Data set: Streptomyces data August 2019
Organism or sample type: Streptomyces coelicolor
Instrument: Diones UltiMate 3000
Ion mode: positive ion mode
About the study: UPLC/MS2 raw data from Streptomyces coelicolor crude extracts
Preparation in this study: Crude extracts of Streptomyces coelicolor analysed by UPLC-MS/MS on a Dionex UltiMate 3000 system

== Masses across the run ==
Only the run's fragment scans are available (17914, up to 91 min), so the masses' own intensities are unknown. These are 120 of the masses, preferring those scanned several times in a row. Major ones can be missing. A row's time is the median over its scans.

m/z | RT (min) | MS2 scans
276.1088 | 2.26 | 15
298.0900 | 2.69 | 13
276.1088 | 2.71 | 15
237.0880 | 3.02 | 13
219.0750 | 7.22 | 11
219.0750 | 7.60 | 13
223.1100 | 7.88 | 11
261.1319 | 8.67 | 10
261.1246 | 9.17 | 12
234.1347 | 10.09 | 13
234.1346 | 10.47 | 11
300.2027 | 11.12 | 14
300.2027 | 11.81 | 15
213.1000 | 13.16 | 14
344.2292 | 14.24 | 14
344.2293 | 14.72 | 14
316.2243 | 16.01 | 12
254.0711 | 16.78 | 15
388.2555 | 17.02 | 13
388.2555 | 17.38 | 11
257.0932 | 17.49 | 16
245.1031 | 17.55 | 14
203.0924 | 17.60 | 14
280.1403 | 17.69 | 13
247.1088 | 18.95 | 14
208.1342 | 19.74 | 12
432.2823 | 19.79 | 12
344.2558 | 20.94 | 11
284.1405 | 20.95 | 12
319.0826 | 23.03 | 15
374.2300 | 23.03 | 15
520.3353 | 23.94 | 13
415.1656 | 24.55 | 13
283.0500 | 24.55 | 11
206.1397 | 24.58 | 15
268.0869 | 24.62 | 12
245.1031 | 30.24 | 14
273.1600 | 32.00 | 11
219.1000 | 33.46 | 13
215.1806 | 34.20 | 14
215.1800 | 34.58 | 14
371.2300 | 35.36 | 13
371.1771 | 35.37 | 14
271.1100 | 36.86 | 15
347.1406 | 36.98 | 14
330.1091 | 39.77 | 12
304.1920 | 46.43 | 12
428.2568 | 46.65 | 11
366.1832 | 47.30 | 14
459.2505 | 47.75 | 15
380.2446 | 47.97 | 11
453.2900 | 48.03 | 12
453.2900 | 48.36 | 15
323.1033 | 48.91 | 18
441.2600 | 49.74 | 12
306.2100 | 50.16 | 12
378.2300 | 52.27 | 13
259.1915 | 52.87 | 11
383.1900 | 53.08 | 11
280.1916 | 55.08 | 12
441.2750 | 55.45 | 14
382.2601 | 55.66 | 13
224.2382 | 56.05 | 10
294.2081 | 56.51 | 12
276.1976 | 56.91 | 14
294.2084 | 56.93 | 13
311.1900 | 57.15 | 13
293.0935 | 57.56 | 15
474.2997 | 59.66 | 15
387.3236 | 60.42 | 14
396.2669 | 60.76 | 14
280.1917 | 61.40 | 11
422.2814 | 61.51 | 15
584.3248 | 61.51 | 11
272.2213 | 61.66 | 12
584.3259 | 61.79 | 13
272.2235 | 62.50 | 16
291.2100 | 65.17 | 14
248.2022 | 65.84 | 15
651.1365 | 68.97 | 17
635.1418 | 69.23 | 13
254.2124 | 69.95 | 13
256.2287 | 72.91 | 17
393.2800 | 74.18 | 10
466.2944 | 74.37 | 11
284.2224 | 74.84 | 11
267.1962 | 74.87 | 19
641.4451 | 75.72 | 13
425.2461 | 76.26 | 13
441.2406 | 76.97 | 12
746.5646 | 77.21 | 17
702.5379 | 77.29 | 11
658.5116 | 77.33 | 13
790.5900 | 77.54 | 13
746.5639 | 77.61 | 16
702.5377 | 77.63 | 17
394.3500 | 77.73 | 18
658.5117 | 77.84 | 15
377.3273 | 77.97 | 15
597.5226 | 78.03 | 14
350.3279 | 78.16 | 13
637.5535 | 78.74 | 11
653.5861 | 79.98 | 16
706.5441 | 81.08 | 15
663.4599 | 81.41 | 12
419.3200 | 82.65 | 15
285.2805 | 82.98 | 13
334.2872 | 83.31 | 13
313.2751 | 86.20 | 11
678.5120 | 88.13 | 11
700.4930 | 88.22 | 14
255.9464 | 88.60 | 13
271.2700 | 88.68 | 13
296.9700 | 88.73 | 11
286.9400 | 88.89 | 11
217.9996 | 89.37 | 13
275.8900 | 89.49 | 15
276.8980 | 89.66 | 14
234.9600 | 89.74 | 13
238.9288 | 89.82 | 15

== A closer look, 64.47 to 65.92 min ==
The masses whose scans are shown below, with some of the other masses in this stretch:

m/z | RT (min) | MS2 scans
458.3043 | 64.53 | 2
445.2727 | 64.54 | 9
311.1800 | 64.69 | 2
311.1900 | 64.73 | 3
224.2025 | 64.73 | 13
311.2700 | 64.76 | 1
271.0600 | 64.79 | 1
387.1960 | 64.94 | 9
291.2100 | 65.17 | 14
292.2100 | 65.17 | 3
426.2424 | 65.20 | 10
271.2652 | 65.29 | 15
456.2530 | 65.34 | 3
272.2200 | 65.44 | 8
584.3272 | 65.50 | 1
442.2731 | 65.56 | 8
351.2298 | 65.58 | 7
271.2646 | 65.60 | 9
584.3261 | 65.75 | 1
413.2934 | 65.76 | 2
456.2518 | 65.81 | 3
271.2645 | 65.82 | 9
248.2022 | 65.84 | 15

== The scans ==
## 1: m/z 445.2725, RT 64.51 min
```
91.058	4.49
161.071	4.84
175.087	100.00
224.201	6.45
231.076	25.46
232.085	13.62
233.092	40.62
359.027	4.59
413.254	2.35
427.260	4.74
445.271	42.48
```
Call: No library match. Formula candidates: C21H43NaO6P+ 0.11.

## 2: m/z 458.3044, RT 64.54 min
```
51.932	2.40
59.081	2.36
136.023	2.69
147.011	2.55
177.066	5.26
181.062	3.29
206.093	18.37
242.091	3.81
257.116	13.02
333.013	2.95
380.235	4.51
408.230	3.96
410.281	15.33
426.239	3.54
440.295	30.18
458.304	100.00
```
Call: The ion is C26H40N3O4+.

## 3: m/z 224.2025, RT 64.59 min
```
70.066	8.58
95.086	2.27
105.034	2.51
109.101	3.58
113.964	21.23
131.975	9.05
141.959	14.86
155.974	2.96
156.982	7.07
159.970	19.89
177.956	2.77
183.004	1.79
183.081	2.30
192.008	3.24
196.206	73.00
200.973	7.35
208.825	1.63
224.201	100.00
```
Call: Tentative composition C14H26NO+. This scan alone may not settle the call. (p = 0.79).
Assigned peaks:
- 70.066 C4H8N+
- 109.101 C8H13+
- 196.206 C13H26N+ loss of CO
- 224.201 precursor

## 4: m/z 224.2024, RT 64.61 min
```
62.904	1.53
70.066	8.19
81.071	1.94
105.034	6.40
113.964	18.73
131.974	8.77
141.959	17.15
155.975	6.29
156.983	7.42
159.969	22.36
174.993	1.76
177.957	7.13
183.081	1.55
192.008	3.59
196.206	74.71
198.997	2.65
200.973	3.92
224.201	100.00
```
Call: Tentative composition C14H26NO+. This scan alone may not settle the call.

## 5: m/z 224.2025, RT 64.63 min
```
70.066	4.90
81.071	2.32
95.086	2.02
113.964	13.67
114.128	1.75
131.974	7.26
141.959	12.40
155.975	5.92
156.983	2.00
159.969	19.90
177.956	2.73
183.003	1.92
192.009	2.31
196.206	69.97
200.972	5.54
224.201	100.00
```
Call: Tentative composition C14H26NO+. This scan alone may not settle the call. (p = 0.75).
Assigned peaks:
- 70.066 C4H8N+
- 196.206 C13H26N+ loss of CO
- 224.201 precursor

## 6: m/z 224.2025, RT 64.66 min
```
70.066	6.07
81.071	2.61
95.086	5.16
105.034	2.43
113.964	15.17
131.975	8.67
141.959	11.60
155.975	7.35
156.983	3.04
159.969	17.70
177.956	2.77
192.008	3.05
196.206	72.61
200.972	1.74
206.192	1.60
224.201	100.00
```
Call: Tentative composition C14H26NO+. This scan alone may not settle the call. (p = 0.75).
Assigned peaks:
- 70.066 C4H8N+
- 95.086 C7H11+
- 196.206 C13H26N+ loss of CO
- 224.201 precursor

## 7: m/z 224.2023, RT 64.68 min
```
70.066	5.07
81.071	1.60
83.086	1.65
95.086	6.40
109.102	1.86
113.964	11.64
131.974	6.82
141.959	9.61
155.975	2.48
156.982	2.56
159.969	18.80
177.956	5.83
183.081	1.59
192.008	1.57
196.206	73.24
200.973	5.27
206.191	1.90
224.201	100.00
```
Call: Tentative composition C14H26NO+. This scan alone may not settle the call. (p = 0.88).
Assigned peaks:
- 70.066 C4H8N+
- 95.086 C7H11+
- 196.206 C13H26N+ loss of CO
- 224.201 precursor

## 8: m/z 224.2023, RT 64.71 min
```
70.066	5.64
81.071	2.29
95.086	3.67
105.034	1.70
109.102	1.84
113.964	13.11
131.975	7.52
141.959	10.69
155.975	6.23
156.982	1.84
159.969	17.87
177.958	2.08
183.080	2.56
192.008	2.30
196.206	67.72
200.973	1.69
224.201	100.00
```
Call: The ion is C14H26NO+. This scan alone may not settle the call. (p = 0.92).
Assigned peaks:
- 70.066 C4H8N+
- 95.086 C7H11+
- 196.206 C13H26N+ loss of CO
- 224.201 precursor

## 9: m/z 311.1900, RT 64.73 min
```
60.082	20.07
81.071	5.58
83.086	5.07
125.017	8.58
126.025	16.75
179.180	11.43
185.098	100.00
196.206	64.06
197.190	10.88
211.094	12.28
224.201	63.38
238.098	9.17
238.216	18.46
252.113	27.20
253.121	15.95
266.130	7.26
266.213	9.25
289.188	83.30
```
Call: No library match. Formula: undetermined. Small ions: 83.086 C6H11+, 81.071 C6H9+.

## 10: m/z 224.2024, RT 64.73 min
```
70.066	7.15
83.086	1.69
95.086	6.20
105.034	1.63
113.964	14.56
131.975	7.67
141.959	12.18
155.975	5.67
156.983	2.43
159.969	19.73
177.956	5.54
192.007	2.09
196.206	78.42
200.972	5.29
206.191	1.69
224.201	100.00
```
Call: The ion is C14H26NO+. This scan alone may not settle the call. (p = 0.94).
Assigned peaks:
- 70.066 C4H8N+
- 95.086 C7H11+
- 196.206 C13H26N+ loss of CO
- 224.201 precursor

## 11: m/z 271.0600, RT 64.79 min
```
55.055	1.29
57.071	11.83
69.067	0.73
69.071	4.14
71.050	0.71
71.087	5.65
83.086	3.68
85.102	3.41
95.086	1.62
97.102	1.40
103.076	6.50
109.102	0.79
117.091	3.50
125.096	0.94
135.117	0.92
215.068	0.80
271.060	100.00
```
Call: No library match. Formula: undetermined. Small ions: 117.091 C6H13O2+, 103.076 C5H11O2+, 85.102 C6H13+, 83.086 C6H11+, 71.050 C4H7O+, 69.071 C5H9+.

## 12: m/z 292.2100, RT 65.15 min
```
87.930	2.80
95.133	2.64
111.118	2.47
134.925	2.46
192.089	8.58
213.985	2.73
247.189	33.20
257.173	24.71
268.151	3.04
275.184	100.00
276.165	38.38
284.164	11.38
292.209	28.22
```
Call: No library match. Formula: undetermined. Mass differences fit NH3 to 275.184, H2O + NH3 to 257.173, CH3NO to 247.189.

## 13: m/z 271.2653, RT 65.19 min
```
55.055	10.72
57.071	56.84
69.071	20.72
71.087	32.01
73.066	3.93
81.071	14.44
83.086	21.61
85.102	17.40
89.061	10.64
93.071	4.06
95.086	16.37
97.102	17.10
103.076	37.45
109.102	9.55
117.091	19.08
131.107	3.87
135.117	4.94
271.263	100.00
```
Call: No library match. Formula: undetermined. Small ions: 131.107 C7H15O2+, 117.091 C6H13O2+, 103.076 C5H11O2+, 97.102 C7H13+, 89.061 C4H9O2+, 85.102 C6H13+, 83.086 C6H11+, 73.066 C4H9O+, 69.071 C5H9+.

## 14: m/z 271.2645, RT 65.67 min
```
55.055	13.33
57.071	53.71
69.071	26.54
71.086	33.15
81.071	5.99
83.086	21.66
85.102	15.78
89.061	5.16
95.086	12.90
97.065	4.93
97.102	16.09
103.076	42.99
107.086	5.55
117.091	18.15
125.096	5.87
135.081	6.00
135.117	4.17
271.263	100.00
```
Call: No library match. Formula: undetermined. Small ions: 117.091 C6H13O2+, 103.076 C5H11O2+, 97.102 C7H13+, 89.061 C4H9O2+, 85.102 C6H13+, 83.086 C6H11+, 71.086 C5H11+.

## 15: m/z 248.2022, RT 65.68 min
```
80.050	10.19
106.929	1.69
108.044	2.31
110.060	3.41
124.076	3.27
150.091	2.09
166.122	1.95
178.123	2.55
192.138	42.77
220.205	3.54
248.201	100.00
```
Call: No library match. Formula: undetermined. Mass differences fit C4H8 to 192.138. Small ions: 110.060 C6H8NO+, 80.050 C5H6N+.

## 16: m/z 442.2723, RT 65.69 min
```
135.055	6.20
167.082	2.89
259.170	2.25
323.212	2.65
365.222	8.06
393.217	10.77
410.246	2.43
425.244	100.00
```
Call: The ion is C25H36N3O4+. This scan alone may not settle the call.

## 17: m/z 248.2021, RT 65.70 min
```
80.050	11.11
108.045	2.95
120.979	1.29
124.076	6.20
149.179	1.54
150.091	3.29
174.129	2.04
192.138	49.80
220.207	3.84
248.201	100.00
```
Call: The ion is C16H26NO+. This scan alone may not settle the call.

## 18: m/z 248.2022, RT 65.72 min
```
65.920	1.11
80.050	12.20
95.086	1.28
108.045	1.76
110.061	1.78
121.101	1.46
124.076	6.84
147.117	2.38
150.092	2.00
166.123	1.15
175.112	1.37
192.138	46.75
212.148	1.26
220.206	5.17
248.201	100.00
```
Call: The ion is C16H26NO+.

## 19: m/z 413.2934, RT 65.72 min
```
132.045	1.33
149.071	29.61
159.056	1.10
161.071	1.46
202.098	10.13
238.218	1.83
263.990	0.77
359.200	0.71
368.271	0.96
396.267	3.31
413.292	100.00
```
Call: Tentative composition C24H37N4O2+. (p = 0.63).
Assigned peaks:
- 132.045 C8H6NO+
- 149.071 C8H9N2O+
- 202.098 C11H12N3O+
- 238.218 C15H28NO+
- 396.267 C24H34N3O2+ loss of NH3
- 413.292 precursor

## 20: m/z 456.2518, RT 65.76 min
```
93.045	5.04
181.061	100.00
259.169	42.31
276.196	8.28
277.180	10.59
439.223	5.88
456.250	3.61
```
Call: The ion is C25H34N3O5+.

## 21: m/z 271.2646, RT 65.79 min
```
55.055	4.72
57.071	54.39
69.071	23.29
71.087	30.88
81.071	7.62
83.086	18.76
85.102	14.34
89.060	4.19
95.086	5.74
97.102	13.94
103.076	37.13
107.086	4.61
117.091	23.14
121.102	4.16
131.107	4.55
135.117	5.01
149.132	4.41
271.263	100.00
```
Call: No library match. Formula: undetermined. Small ions: 131.107 C7H15O2+, 117.091 C6H13O2+, 103.076 C5H11O2+, 97.102 C7H13+, 89.060 C4H9O2+, 85.102 C6H13+, 83.086 C6H11+, 69.071 C5H9+.

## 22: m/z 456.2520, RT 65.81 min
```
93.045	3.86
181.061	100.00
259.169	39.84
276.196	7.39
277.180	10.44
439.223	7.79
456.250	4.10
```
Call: The ion is C25H34N3O5+.

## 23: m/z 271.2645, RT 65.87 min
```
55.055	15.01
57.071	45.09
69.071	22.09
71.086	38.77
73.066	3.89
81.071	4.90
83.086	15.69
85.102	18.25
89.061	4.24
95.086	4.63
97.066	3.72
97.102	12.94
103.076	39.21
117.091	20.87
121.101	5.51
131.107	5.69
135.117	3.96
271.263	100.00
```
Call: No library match. Formula: undetermined. Small ions: 131.107 C7H15O2+, 117.091 C6H13O2+, 103.076 C5H11O2+, 97.102 C7H13+, 89.061 C4H9O2+, 85.102 C6H13+, 83.086 C6H11+, 71.086 C5H11+.

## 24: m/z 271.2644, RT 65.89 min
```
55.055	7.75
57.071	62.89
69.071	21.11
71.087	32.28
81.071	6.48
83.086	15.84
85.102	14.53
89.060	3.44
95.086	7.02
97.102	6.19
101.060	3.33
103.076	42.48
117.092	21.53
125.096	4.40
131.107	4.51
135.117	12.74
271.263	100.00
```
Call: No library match. Formula: undetermined. Small ions: 117.092 C6H13O2+, 103.076 C5H11O2+, 101.060 C5H9O2+, 97.102 C7H13+, 89.060 C4H9O2+, 85.102 C6H13+, 83.086 C6H11+, 69.071 C5H9+.

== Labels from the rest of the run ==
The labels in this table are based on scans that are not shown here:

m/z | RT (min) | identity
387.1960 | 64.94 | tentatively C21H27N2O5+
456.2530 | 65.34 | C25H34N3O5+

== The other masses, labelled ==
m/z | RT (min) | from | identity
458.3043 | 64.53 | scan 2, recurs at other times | probably C26H40N3O4+ (perhaps background, or a peak's tail)
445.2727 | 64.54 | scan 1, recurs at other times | no label (perhaps background, or a peak's tail)
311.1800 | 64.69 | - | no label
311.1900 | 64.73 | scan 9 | no label
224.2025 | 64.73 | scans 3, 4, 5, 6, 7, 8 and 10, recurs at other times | tentatively C14H26NO+ (perhaps background, or a peak's tail)
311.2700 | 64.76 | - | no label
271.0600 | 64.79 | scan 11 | no label
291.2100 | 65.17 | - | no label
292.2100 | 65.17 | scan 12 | no label
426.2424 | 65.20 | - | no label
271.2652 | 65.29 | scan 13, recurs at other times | no label (perhaps background, or a peak's tail)
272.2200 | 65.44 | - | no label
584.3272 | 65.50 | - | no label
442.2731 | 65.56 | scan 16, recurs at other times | probably C25H36N3O4+ (perhaps background, or a peak's tail)
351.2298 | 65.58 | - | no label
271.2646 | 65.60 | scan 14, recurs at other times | no label (perhaps background, or a peak's tail)
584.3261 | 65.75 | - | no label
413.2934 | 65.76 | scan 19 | tentatively C24H37N4O2+
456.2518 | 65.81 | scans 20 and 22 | probably C25H34N3O5+
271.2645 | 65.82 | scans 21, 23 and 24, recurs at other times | no label (perhaps background, or a peak's tail)
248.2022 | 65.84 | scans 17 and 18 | probably C16H26NO+